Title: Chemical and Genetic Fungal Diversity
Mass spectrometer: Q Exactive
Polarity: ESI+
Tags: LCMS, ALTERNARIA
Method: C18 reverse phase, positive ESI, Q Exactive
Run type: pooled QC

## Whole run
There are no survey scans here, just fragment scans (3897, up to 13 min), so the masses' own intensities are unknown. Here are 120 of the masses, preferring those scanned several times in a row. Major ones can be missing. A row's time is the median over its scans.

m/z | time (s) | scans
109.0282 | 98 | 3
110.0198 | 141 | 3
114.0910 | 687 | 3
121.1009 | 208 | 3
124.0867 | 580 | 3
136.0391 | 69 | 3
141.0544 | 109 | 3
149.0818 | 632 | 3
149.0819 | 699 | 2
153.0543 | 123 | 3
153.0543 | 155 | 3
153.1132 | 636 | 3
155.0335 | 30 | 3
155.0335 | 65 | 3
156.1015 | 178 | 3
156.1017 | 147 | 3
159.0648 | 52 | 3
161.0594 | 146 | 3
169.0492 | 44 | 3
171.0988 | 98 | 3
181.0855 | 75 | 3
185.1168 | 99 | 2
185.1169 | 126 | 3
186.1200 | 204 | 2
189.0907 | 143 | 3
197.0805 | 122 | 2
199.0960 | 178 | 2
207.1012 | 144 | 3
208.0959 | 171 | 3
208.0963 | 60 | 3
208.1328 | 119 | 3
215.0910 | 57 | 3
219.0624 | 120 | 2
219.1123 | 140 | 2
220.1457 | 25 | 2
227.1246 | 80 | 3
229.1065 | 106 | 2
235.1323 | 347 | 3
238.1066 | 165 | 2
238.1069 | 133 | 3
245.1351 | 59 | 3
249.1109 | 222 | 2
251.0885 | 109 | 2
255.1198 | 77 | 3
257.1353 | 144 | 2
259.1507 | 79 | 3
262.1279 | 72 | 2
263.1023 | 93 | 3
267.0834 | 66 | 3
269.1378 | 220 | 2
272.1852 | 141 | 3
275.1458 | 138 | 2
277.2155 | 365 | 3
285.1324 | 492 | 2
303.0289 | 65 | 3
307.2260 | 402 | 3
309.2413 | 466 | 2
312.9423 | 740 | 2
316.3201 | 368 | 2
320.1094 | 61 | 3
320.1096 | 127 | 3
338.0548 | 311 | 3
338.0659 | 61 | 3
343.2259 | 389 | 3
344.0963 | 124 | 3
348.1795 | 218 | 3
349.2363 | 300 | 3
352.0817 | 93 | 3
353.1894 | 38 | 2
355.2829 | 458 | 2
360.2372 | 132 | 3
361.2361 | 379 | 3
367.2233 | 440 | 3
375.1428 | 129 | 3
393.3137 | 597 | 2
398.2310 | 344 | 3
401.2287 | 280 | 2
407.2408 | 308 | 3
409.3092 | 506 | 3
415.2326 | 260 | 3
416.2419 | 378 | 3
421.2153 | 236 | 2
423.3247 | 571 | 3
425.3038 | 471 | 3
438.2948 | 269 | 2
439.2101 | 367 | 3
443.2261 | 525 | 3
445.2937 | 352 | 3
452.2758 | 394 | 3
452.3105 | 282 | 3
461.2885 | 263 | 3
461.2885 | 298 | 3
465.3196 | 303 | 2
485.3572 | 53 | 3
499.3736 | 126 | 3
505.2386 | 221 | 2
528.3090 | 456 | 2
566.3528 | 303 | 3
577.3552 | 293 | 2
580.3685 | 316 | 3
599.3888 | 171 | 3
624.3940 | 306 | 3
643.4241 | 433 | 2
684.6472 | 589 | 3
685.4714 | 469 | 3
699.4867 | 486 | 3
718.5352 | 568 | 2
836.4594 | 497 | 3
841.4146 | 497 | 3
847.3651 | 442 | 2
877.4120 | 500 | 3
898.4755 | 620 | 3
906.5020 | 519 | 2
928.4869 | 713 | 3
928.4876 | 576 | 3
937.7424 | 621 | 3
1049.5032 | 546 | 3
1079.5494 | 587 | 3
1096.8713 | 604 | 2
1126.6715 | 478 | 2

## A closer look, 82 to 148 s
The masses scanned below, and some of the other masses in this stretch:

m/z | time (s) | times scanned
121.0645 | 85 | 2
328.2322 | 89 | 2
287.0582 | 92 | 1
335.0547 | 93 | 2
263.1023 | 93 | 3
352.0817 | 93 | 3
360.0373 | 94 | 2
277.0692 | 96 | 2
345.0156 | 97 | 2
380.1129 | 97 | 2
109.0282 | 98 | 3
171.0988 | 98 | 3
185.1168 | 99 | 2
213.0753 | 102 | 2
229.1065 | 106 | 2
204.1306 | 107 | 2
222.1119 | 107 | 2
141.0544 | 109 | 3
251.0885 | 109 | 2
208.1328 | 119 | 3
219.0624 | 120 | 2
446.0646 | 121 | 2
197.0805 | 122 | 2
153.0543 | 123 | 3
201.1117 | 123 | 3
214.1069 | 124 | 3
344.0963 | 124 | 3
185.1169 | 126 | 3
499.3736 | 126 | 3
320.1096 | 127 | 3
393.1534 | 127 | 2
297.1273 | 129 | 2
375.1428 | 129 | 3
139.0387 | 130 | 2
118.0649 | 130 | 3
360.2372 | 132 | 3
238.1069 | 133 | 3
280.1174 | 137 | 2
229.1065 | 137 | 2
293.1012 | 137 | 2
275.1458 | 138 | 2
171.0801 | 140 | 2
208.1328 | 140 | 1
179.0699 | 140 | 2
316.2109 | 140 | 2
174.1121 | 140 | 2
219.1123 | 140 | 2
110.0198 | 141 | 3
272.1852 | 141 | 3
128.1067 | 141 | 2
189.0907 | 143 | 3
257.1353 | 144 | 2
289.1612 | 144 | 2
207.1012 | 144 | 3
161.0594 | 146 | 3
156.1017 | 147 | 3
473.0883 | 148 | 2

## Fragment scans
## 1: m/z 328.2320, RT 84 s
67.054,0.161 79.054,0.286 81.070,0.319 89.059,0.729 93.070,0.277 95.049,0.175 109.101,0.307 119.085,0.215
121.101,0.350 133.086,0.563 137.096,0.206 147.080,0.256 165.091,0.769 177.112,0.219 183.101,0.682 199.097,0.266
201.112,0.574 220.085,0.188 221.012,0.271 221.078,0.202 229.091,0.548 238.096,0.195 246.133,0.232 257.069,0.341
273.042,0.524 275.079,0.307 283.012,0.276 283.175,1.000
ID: Tentatively CCOCCOCCOCCOCCOCCOCCO (C14H30O7, [M+NH4]+). Likely class: Organooxygen compounds. A better scan would help confirm this.
Annotated peaks: 67.054: C5H7+; 79.054: C6H7+; 81.070: C6H9+; 89.059: C4H9O2+; 93.070: C7H9+; 95.049: C6H7O+; 109.101: C8H13+; 119.085: C9H11+; 121.101: C9H13+; 133.086: C6H13O3+; 137.096: C9H13O+; 147.080: C10H11O+; 165.091: C10H13O2+; 177.112: C8H17O4+; 283.175: C12H27O7+ (C2H7N lost)
Possible structures for C14H30O7 [M+NH4]+ (probability): CCOCCOCCOCCOCCOCCOCCO 57%; something else 43%

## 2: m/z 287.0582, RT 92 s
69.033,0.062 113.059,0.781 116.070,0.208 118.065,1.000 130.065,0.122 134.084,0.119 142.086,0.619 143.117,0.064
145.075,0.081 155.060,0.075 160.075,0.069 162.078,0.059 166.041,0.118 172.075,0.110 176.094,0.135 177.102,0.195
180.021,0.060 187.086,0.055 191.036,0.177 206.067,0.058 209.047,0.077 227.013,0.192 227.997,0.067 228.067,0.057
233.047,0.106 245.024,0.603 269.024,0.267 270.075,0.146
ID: By mass alone: 145.075 C9H9N2+, 130.065 C9H8N+, 118.065 C8H8N+, 113.059 C6H9O2+, 69.033 C4H5O+. Ranked ion formulas (unconfirmed): C15H12ClN2O2+, score 0.24. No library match.

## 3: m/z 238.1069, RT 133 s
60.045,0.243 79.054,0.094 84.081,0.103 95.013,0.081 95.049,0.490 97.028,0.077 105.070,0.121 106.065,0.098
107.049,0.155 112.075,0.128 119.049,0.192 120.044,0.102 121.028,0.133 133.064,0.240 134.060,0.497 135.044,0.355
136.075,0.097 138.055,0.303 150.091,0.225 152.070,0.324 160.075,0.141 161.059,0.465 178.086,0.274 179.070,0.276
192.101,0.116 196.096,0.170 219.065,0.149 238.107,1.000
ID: Composition C12H16NO4+; not identified further.
Annotated peaks: 60.045: C2H6NO+ (C10H10O3 lost); 79.054: C6H7+ (C6H9NO4 lost); 84.081: C5H10N+ (C7H6O4 lost); 95.013: C5H3O2+ (C7H13NO2 lost); 95.049: C6H7O+ (C6H9NO3 lost); 97.028: C5H5O2+ (C7H11NO2 lost); 105.070: C8H9+ (C4H7NO4 lost); 106.065: C7H8N+ (C5H8O4 lost); 107.049: C7H7O+ (C5H9NO3 lost); 112.075: C6H10NO+ (C6H6O3 lost); 119.049: C8H7O+ (C4H9NO3 lost); 120.044: C7H6NO+ (C5H10O3 lost); 121.028: C7H5O2+ (C5H11NO2 lost); 133.064: C9H9O+ (C3H7NO3 lost); 134.060: C8H8NO+ (C4H8O3 lost); 135.044: C8H7O2+ (C4H9NO2 lost); 136.075: C8H10NO+ (C4H6O3 lost); 138.055: C7H8NO2+ (C5H8O2 lost); 150.091: C9H12NO+ (C3H4O3 lost); 152.070: C8H10NO2+ (C4H6O2 lost); 160.075: C10H10NO+ (C2H6O3 lost); 161.059: C10H9O2+ (C2H7NO2 lost); 178.086: C10H12NO2+ (C2H4O2 lost); 179.070: C10H11O3+ (C2H5NO lost); 192.101: C11H14NO2+ (CH2O2 lost); 196.096: C10H14NO3+ (C2H2O lost); 238.107: C12H16NO4+ precursor

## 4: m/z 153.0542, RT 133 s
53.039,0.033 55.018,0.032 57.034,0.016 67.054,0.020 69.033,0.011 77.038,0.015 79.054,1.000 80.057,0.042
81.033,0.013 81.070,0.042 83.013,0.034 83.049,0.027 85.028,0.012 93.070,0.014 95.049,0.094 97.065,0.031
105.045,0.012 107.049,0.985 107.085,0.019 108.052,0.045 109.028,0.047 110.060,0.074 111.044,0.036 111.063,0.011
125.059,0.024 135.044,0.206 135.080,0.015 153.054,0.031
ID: Composition C8H9O3+; not identified further.
Annotated peaks: 79.054: C6H7+ (C2H2O3 lost); 81.070: C6H9+ (C2O3 lost); 95.049: C6H7O+ (C2H2O2 lost); 107.049: C7H7O+ (CH2O2 lost); 109.028: C6H5O2+ (C2H4O lost); 135.044: C8H7O2+ (H2O lost); 153.054: C8H9O3+ precursor

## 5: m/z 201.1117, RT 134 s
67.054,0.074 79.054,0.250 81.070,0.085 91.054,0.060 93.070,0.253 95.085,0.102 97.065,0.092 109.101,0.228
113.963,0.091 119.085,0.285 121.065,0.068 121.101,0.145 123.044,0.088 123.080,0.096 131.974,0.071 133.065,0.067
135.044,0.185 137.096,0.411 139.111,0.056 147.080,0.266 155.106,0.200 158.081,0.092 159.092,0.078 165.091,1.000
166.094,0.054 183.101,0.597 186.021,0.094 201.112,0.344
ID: Composition C10H17O4+; not identified further.
Annotated peaks: 67.054: C5H7+ (C5H10O4 lost); 79.054: C6H7+ (C4H10O4 lost); 81.070: C6H9+ (C4H8O4 lost); 91.054: C7H7+; 93.070: C7H9+ (C3H8O4 lost); 95.085: C7H11+ (C3H6O4 lost); 97.065: C6H9O+ (C4H8O3 lost); 109.101: C8H13+ (C2H4O4 lost); 119.085: C9H11+; 121.065: C8H9O+; 121.101: C9H13+ (CH4O4 lost); 123.044: C7H7O2+; 123.080: C8H11O+ (C2H6O3 lost); 133.065: C9H9O+; 135.044: C8H7O2+; 137.096: C9H13O+ (CH2O2 + H2O lost); 139.111: C9H15O+ (CH2O3 lost); 147.080: C10H11O+ (3 H2O lost); 155.106: C9H15O2+ (CH2O2 lost); 165.091: C10H13O2+ (2 H2O lost); 183.101: C10H15O3+ (H2O lost); 201.112: C10H17O4+ precursor

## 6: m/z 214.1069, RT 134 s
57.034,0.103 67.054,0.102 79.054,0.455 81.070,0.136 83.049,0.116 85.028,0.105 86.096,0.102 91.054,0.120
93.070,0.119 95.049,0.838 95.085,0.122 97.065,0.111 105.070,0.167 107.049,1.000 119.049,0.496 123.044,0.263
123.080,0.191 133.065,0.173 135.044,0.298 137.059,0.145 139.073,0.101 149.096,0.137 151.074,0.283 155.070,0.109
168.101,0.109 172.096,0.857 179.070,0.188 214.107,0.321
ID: Composition C10H16NO4+; not identified further.
Annotated peaks: 57.034: C3H5O+ (C7H11NO3 lost); 67.054: C5H7+ (C5H9NO4 lost); 79.054: C6H7+ (C4H9NO4 lost); 81.070: C6H9+ (C4H7NO4 lost); 83.049: C5H7O+ (C5H9NO3 lost); 85.028: C4H5O2+ (C6H11NO2 lost); 91.054: C7H7+ (C3H9NO4 lost); 93.070: C7H9+ (C3H7NO4 lost); 95.049: C6H7O+ (C4H9NO3 lost); 95.085: C7H11+ (C3H5NO4 lost); 97.065: C6H9O+ (C4H7NO3 lost); 105.070: C8H9+ (C2H7NO4 lost); 107.049: C7H7O+ (C3H9NO3 lost); 119.049: C8H7O+; 123.044: C7H7O2+ (C3H9NO2 lost); 123.080: C8H11O+ (C2H5NO3 lost); 133.065: C9H9O+; 135.044: C8H7O2+; 137.059: C8H9O2+ (C2H7NO2 lost); 155.070: C8H11O3+ (C2H5NO lost); 168.101: C9H14NO2+ (CH2O2 lost); 172.096: C8H14NO3+ (C2H2O lost); 179.070: C10H11O3+ (H2O + NH3 lost); 214.107: C10H16NO4+ precursor

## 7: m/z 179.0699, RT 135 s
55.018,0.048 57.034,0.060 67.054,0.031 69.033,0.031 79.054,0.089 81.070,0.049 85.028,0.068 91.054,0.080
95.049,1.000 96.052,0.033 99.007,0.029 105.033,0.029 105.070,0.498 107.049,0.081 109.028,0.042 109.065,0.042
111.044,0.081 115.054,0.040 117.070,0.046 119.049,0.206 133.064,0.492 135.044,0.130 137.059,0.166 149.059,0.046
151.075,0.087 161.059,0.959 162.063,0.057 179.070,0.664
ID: Composition C10H11O3+; not identified further.
Annotated peaks: 55.018: C3H3O+ (C7H8O2 lost); 57.034: C3H5O+ (C7H6O2 lost); 79.054: C6H7+ (C4H4O3 lost); 81.070: C6H9+ (C4H2O3 lost); 85.028: C4H5O2+ (C6H6O lost); 91.054: C7H7+ (C3H4O3 lost); 95.049: C6H7O+ (C4H4O2 lost); 105.070: C8H9+ (C2H2O3 lost); 107.049: C7H7O+ (C3H4O2 lost); 109.028: C6H5O2+ (C4H6O lost); 109.065: C7H9O+ (C3H2O2 lost); 111.044: C6H7O2+ (C4H4O lost); 115.054: C9H7+ (CH2O2 + H2O lost); 117.070: C9H9+ (CH2O3 lost); 119.049: C8H7O+ (C2H4O2 lost); 133.064: C9H9O+ (CH2O2 lost); 135.044: C8H7O2+ (C2H4O lost); 137.059: C8H9O2+ (C2H2O lost); 149.059: C9H9O2+ (CH2O lost); 151.075: C9H11O2+ (CO lost); 161.059: C10H9O2+ (H2O lost); 179.070: C10H11O3+ precursor

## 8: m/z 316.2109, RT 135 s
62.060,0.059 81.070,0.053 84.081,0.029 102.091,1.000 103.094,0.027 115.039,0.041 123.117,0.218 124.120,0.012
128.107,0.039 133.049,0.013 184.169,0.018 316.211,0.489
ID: Likely formula C16H29NO5 ([M+H]+, ion C16H30NO5+). Likely class: Fatty Acyls.
Annotated peaks: 62.060: C2H8NO+; 81.070: C6H9+; 102.091: C5H12NO+; 115.039: C5H7O3+; 123.117: C9H15+ (C7H15NO5 lost); 316.211: C16H30NO5+ precursor
Possible structures for C16H29NO5 [M+H]+ (probability): COC(=O)CCC(=O)OCCN1C(C)(C)CC(O)CC1(C)C 11%; CC1(C)CC(OC(=O)CCCC(=O)O)CC(C)(C)N1CCO (in silico) 3%; COC(=O)CCC(=O)OC1CC(C)(C)N(CCO)C(C)(C)C1 (in silico) 3%; something else 83%

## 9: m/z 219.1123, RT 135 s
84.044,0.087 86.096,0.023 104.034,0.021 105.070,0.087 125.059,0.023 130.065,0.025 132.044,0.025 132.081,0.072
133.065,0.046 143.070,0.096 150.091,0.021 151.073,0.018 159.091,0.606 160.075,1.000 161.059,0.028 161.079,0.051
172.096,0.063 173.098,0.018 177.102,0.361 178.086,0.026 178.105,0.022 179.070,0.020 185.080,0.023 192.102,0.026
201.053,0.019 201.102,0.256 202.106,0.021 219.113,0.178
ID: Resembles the [M+H]+ spectrum of C5:0 Serotonin (CCCCC(=O)NCCc1c[nH]c2ccc(O)cc12, m/z 261.1598); the precursor differs by -C3H6. Likely C12H14N2O2, observed as [M+H]+. The scaffold is a hypothesis.
Annotated peaks: 132.044: C8H6NO+ (C4H9NO lost); 132.081: C9H10N+ (C3H5NO2 lost); 159.091: C10H11N2+ (C2H4O2 lost); 160.075: C10H10NO+ (C2H5NO lost); 177.102: C10H13N2O+ (C2H2O lost); 201.102: C12H13N2O+ (H2O lost); 219.113: C12H15N2O2+ precursor

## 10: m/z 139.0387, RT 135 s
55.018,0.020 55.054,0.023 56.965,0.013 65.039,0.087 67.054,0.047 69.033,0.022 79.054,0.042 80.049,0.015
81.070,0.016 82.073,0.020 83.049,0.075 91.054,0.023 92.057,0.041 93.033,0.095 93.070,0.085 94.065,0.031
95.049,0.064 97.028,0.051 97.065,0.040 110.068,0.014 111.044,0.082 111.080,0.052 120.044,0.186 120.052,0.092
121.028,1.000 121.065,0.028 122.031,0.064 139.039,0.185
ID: Composition C7H7O3+; not identified further.
Annotated peaks: 65.039: C5H5+ (C2H2O3 lost); 67.054: C5H7+ (C2O3 lost); 83.049: C5H7O+ (C2O2 lost); 93.033: C6H5O+ (CH2O2 lost); 95.049: C6H7O+ (CO2 lost); 97.028: C5H5O2+ (C2H2O lost); 111.044: C6H7O2+ (CO lost); 121.028: C7H5O2+ (H2O lost); 139.039: C7H7O3+ precursor

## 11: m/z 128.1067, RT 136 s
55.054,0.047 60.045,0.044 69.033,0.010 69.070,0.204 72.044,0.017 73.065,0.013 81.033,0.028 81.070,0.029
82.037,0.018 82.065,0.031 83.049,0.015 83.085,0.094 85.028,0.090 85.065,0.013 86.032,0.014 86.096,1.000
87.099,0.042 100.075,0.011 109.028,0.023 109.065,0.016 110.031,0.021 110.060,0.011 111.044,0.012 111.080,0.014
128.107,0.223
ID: Composition C7H14NO+; not identified further.
Annotated peaks: 55.054: C4H7+ (C3H7NO lost); 60.045: C2H6NO+ (C5H8 lost); 69.070: C5H9+ (C2H5NO lost); 83.085: C6H11+ (CH3NO lost); 86.096: C5H12N+ (C2H2O lost); 128.107: C7H14NO+ precursor
Possible structures (probability): 3-Amino-5-methylhexanoic acid, CC(C)CC(N)CC(=O)O as [M+H-H2O]+ 24%; 4-butylazetidin-2-one, CCCCC1CC(=O)N1 as [M+H]+ 5%; 3-Amino-4-methylhexanoic acid, CCC(C)C(N)CC(=O)O as [M+H-H2O]+ 4%; 4-(2-methylpropyl)azetidin-2-one, CC(C)CC1CC(=O)N1 as [M+H]+ 3%; something else 64%

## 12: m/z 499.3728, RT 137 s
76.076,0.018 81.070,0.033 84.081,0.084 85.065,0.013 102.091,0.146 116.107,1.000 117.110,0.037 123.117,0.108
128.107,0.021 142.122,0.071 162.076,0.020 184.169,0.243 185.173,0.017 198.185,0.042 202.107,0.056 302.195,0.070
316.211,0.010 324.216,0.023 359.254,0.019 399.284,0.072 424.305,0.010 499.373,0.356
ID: Likely formula C27H50N2O6 ([M+H]+, ion C27H51N2O6+).
Annotated peaks: 84.081: C5H10N+; 102.091: C5H12NO+; 116.107: C6H14NO+; 123.117: C9H15+; 142.122: C8H16NO+; 184.169: C11H22NO+; 198.185: C12H24NO+; 202.107: C9H16NO4+; 302.195: C15H28NO5+ (C12H23NO lost); 399.284: C21H39N2O5+ (C6H12O lost); 499.373: C27H51N2O6+ precursor

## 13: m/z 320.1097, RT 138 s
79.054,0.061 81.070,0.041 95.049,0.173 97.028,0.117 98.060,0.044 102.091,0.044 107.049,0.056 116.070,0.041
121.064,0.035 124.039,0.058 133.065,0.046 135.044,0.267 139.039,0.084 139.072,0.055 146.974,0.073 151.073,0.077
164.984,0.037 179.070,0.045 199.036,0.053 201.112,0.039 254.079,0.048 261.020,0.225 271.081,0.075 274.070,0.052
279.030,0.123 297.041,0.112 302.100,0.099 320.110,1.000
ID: Composition C14H19NNaO6+; not identified further. Another ion of the same compound would help confirm this.
Annotated peaks: 79.054: C6H7+; 81.070: C6H9+; 95.049: C6H7O+; 97.028: C5H5O2+; 98.060: C5H8NO+; 102.091: C5H12NO+; 107.049: C7H7O+; 116.070: C5H10NO2+; 121.064: C8H9O+ (C6H10NNaO5 lost); 124.039: C6H6NO2+ (C8H13NaO4 lost); 133.065: C9H9O+ (C5H10NNaO5 lost); 135.044: C8H7O2+ (C6H12NNaO4 lost); 139.039: C7H7O3+ (C7H12NNaO3 lost); 139.072: C6H12NaO2+ (C8H7NO4 lost); 151.073: C7H12NaO2+ (C7H7NO4 lost); 179.070: C10H11O3+ (C4H8NNaO3 lost); 199.036: C10H8NaO3+ (C4H11NO3 lost); 201.112: C10H17O4+ (C4H2NNaO2 lost); 302.100: C14H17NNaO5+ (H2O lost); 320.110: C14H19NNaO6+ precursor

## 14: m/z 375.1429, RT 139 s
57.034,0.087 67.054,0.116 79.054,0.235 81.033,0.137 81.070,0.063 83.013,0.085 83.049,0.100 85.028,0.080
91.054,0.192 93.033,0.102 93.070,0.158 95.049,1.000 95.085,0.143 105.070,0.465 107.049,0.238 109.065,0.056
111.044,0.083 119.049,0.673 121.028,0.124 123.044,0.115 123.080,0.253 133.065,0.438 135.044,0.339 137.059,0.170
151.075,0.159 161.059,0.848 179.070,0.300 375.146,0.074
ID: Best ion formula, uncertain: C20H23O7+.
Annotated peaks: 57.034: C3H5O+; 67.054: C5H7+; 79.054: C6H7+; 81.033: C5H5O+; 81.070: C6H9+; 83.013: C4H3O2+; 83.049: C5H7O+; 85.028: C4H5O2+; 91.054: C7H7+; 93.033: C6H5O+; 93.070: C7H9+; 95.049: C6H7O+; 95.085: C7H11+; 105.070: C8H9+; 107.049: C7H7O+; 109.065: C7H9O+; 111.044: C6H7O2+; 119.049: C8H7O+; 121.028: C7H5O2+; 123.044: C7H7O2+; 123.080: C8H11O+; 133.065: C9H9O+; 135.044: C8H7O2+; 137.059: C8H9O2+; 151.075: C9H11O2+; 161.059: C10H9O2+; 179.070: C10H11O3+ (C10H12O4 lost); 375.146: C20H23O7+ precursor

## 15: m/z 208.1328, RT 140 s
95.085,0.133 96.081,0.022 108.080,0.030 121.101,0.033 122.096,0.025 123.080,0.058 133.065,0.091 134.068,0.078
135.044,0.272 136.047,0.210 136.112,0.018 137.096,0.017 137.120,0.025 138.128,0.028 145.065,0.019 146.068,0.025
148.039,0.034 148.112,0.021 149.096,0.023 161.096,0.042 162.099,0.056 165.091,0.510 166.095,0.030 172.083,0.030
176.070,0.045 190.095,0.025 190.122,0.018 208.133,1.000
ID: Composition C12H18NO2+; not identified further.
Annotated peaks: 95.085: C7H11+ (C5H7NO2 lost); 96.081: C6H10N+ (C6H8O2 lost); 108.080: C7H10N+ (C5H8O2 lost); 121.101: C9H13+ (C3H5NO2 lost); 122.096: C8H12N+ (C4H6O2 lost); 123.080: C8H11O+ (C4H7NO lost); 133.065: C9H9O+ (C3H9NO lost); 135.044: C8H7O2+ (C4H11N lost); 138.128: C9H16N+ (C3H2O2 lost); 148.112: C10H14N+ (C2H4O2 lost); 149.096: C10H13O+ (C2H5NO lost); 161.096: C11H13O+ (CH5NO lost); 165.091: C10H13O2+ (C2H5N lost); 208.133: C12H18NO2+ precursor

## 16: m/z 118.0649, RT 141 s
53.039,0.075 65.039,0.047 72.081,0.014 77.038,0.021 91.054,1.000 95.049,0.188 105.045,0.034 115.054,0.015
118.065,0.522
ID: Composition C8H8N+; not identified further.
Annotated peaks: 53.039: C4H5+ (C4H3N lost); 65.039: C5H5+ (C3H3N lost); 91.054: C7H7+ (HCN lost); 118.065: C8H8N+ precursor

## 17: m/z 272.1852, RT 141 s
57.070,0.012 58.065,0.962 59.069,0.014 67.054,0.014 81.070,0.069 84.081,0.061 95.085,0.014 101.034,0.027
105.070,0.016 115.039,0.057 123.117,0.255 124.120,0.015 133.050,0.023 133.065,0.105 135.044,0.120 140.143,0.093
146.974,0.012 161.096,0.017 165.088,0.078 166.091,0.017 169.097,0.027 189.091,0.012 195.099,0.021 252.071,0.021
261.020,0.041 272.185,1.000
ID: Likely formula C14H25NO4 ([M+H]+, ion C14H26NO4+).
Annotated peaks: 58.065: C3H8N+; 81.070: C6H9+ (C8H17NO4 lost); 84.081: C5H10N+ (C9H16O4 lost); 115.039: C5H7O3+ (C9H19NO lost); 123.117: C9H15+ (C5H11NO4 lost); 133.065: C9H9O+; 135.044: C8H7O2+; 140.143: C9H18N+ (C5H8O4 lost); 272.185: C14H26NO4+ precursor
Possible structures for C14H25NO4 [M+H]+ (probability): COC(=O)CCC(=O)OC1CC(C)(C)NC(C)(C)C1 11%; CC1(C)CC(OC(=O)CCCC(=O)O)CC(C)(C)N1 11%; something else 78%

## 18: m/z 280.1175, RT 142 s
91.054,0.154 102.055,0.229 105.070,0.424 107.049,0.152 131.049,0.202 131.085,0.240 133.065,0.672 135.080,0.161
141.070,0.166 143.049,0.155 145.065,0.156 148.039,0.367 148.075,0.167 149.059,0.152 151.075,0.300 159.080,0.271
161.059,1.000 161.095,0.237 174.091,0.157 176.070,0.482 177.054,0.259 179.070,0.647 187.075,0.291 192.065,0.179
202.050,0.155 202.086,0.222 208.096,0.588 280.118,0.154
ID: Composition C14H18NO5+; not identified further.
Annotated peaks: 91.054: C7H7+ (C7H11NO5 lost); 102.055: C4H8NO2+ (C10H10O3 lost); 105.070: C8H9+ (C6H9NO5 lost); 107.049: C7H7O+ (C7H11NO4 lost); 131.049: C9H7O+ (C5H11NO4 lost); 131.085: C10H11+ (C4H7NO5 lost); 133.065: C9H9O+ (C5H9NO4 lost); 135.080: C9H11O+ (C5H7NO4 lost); 141.070: C11H9+ (C3H9NO5 lost); 143.049: C10H7O+ (C4H11NO4 lost); 145.065: C10H9O+ (C4H9NO4 lost); 148.039: C8H6NO2+ (C6H12O3 lost); 148.075: C9H10NO+ (C5H8O4 lost); 149.059: C9H9O2+ (C5H9NO3 lost); 151.075: C9H11O2+ (C5H7NO3 lost); 159.080: C11H11O+ (C3H7NO4 lost); 161.059: C10H9O2+ (C4H9NO3 lost); 161.095: C11H13O+ (C3H5NO4 lost); 174.091: C11H12NO+ (C3H6O4 lost); 176.070: C10H10NO2+ (C4H8O3 lost); 177.054: C10H9O3+ (C4H9NO2 lost); 179.070: C10H11O3+ (C4H7NO2 lost); 187.075: C12H11O2+ (C2H7NO3 lost); 192.065: C10H10NO3+ (C4H8O2 lost); 202.050: C11H8NO3+; 202.086: C12H12NO2+ (C2H6O3 lost); 208.096: C11H14NO3+ (C3H4O2 lost); 280.118: C14H18NO5+ precursor
Possible structures (probability): C=C1C(O)C2(C(=O)N1OC)C(=CCC)C=CC(=O)C2O as [M+H]+ 32%; CCC=C1C=CC(=O)C(O)C12C(=O)N(OC)C1(C)OC21 as [M+H]+ 8%; CC=CC1C=CC(=O)C(O)C12C(=O)N(OC)C(C)(O)C2O as [M+H-H2O]+ 4%; something else 56%

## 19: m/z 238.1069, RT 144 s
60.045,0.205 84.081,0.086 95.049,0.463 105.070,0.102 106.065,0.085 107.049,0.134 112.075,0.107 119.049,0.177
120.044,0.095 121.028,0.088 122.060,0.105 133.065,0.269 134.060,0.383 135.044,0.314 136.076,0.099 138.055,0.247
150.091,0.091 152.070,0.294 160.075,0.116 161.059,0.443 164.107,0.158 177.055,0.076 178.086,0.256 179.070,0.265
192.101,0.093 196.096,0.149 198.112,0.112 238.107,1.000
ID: Composition C12H16NO4+; not identified further.
Annotated peaks: 60.045: C2H6NO+ (C10H10O3 lost); 84.081: C5H10N+ (C7H6O4 lost); 95.049: C6H7O+ (C6H9NO3 lost); 105.070: C8H9+ (C4H7NO4 lost); 106.065: C7H8N+ (C5H8O4 lost); 107.049: C7H7O+ (C5H9NO3 lost); 112.075: C6H10NO+ (C6H6O3 lost); 119.049: C8H7O+ (C4H9NO3 lost); 120.044: C7H6NO+ (C5H10O3 lost); 121.028: C7H5O2+ (C5H11NO2 lost); 122.060: C7H8NO+ (C5H8O3 lost); 133.065: C9H9O+ (C3H7NO3 lost); 134.060: C8H8NO+ (C4H8O3 lost); 135.044: C8H7O2+ (C4H9NO2 lost); 136.076: C8H10NO+ (C4H6O3 lost); 138.055: C7H8NO2+ (C5H8O2 lost); 150.091: C9H12NO+ (C3H4O3 lost); 152.070: C8H10NO2+ (C4H6O2 lost); 160.075: C10H10NO+ (C2H6O3 lost); 161.059: C10H9O2+ (C2H7NO2 lost); 164.107: C10H14NO+ (C2H2O3 lost); 177.055: C10H9O3+ (C2H7NO lost); 178.086: C10H12NO2+ (C2H4O2 lost); 179.070: C10H11O3+ (C2H5NO lost); 192.101: C11H14NO2+ (CH2O2 lost); 196.096: C10H14NO3+ (C2H2O lost); 238.107: C12H16NO4+ precursor

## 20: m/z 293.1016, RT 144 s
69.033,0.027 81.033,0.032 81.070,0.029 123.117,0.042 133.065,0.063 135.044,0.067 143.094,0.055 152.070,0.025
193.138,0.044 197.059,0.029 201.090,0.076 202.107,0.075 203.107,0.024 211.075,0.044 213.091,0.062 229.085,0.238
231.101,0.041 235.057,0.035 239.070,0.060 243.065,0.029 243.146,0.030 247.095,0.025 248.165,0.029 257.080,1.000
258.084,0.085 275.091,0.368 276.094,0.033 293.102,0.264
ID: C15H16O6, [M+H]+: Altenuene or an isomer (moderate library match). COc1cc(O)c2c(c1)C1=CC(O)C(O)CC1(C)OC2=O.
Annotated peaks: 69.033: C4H5O+; 197.059: C13H9O2+; 201.090: C13H13O2+ (C2H4O4 lost); 203.107: C13H15O2+ (C2H2O4 lost); 211.075: C14H11O2+; 213.091: C14H13O2+ (CH4O4 lost); 229.085: C14H13O3+ (CH2O2 + H2O lost); 231.101: C14H15O3+ (CH2O3 lost); 239.070: C15H11O3+ (3 H2O lost); 257.080: C15H13O4+ (2 H2O lost); 275.091: C15H15O5+ (H2O lost); 293.102: C15H17O6+ precursor

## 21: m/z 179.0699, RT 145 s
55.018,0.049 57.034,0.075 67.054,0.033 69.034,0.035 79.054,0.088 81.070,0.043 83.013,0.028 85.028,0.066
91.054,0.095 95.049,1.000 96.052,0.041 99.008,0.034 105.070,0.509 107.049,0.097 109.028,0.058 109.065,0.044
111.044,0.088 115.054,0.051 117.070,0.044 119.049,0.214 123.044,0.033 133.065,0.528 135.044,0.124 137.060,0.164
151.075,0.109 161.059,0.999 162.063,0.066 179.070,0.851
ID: Composition C10H11O3+; not identified further.
Annotated peaks: 55.018: C3H3O+ (C7H8O2 lost); 57.034: C3H5O+ (C7H6O2 lost); 79.054: C6H7+ (C4H4O3 lost); 81.070: C6H9+ (C4H2O3 lost); 85.028: C4H5O2+ (C6H6O lost); 91.054: C7H7+ (C3H4O3 lost); 95.049: C6H7O+ (C4H4O2 lost); 105.070: C8H9+ (C2H2O3 lost); 107.049: C7H7O+ (C3H4O2 lost); 109.028: C6H5O2+ (C4H6O lost); 109.065: C7H9O+ (C3H2O2 lost); 111.044: C6H7O2+ (C4H4O lost); 115.054: C9H7+ (CH2O2 + H2O lost); 117.070: C9H9+ (CH2O3 lost); 119.049: C8H7O+ (C2H4O2 lost); 133.065: C9H9O+ (CH2O2 lost); 135.044: C8H7O2+ (C2H4O lost); 137.060: C8H9O2+ (C2H2O lost); 151.075: C9H11O2+ (CO lost); 161.059: C10H9O2+ (H2O lost); 179.070: C10H11O3+ precursor

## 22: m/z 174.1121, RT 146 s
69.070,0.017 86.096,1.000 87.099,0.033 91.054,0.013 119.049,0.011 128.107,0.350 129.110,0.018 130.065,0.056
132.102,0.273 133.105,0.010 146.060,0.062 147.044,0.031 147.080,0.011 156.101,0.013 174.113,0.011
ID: Level 2: N-acetyl-l-leucine | C8H15NO3 | [M+H]+ | CC(=O)NC(CC(C)C)C(=O)O Alternative with the same formula: N-Acetyl-D-allo-isoleucine (CCC(C)C(N=C(C)O)C(=O)O).
Annotated peaks: 86.096: C5H12N+ (C3H4O3 lost); 128.107: C7H14NO+ (CH2O2 lost); 132.102: C6H14NO2+ (C2H2O lost); 156.101: C8H14NO2+ (H2O lost); 174.113: C8H16NO3+ precursor

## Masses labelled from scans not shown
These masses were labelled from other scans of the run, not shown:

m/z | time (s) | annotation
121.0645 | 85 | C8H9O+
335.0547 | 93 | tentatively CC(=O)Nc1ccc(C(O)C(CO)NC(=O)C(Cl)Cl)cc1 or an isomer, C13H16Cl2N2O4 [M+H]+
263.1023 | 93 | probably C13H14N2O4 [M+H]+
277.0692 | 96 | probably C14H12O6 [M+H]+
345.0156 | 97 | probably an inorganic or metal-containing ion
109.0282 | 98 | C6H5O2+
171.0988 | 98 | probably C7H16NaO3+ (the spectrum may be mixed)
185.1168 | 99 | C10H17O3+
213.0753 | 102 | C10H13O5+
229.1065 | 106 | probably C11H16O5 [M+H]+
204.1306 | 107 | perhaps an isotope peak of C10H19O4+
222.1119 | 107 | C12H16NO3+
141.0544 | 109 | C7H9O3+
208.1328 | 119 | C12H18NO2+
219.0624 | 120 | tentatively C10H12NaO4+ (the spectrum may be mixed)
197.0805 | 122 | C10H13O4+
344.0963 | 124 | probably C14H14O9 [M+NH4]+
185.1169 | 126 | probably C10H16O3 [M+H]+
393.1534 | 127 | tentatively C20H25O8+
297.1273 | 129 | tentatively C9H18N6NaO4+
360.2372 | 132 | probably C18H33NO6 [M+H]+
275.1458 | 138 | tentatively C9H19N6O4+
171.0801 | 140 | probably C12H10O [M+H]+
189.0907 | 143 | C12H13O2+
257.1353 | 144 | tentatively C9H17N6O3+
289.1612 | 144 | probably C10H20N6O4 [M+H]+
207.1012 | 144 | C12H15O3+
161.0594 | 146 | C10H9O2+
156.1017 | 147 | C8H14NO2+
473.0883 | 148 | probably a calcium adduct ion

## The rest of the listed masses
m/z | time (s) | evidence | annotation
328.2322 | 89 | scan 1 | tentatively CCOCCOCCOCCOCCOCCOCCO, C14H30O7 [M+NH4]+, usually a lab contaminant
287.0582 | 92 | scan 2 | no label
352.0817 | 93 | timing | probably [M+NH4]+ of the molecule that gives 335.0547 (tentatively CC(=O)Nc1ccc(C(O)C(CO)NC(=O)C(Cl)Cl)cc1 or an isomer)
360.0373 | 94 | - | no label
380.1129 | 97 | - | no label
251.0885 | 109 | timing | probably [M+Na]+ of the molecule that gives 229.1065 (C11H16O5)
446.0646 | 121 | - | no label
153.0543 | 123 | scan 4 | C8H9O3+
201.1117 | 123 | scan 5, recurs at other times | C10H17O4+ (perhaps background, or a peak's tail)
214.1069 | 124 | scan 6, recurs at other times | C10H16NO4+ (perhaps background, or a peak's tail)
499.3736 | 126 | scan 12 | probably C27H50N2O6 [M+H]+
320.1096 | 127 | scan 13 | probably C14H19NNaO6+
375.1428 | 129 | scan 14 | tentatively C20H23O7+
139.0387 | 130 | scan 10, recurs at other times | C7H7O3+ (perhaps background, or a peak's tail)
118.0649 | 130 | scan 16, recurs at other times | C8H8N+ (perhaps background, or a peak's tail)
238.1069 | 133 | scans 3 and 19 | C12H16NO4+
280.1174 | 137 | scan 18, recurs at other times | C14H18NO5+ (perhaps background, or a peak's tail)
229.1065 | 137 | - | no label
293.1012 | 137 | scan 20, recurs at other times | tentatively Altenuene or an isomer, C15H16O6 [M+H]+ (perhaps background, or a peak's tail)
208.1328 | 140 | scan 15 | C12H18NO2+
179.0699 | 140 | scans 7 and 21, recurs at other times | C10H11O3+ (perhaps background, or a peak's tail)
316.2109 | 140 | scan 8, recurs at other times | probably C16H29NO5 [M+H]+ (perhaps background, or a peak's tail)
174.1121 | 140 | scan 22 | putatively N-acetyl-l-leucine or an isomer, C8H15NO3 [M+H]+
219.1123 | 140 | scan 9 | probably C12H14N2O2 [M+H]+
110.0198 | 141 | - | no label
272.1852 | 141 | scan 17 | probably C14H25NO4 [M+H]+
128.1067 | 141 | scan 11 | C7H14NO+

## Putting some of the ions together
- At 93 s, 2 masses probably come from one molecule, tentatively CC(=O)Nc1ccc(C(O)C(CO)NC(=O)C(Cl)Cl)cc1 or an isomer (C13H16Cl2N2O4): 335.0547 [M+H]+ and 352.0817 [M+NH4]+.
- At 106 s, 2 masses probably come from one molecule, C11H16O5: 229.1065 [M+H]+ and 251.0885 [M+Na]+.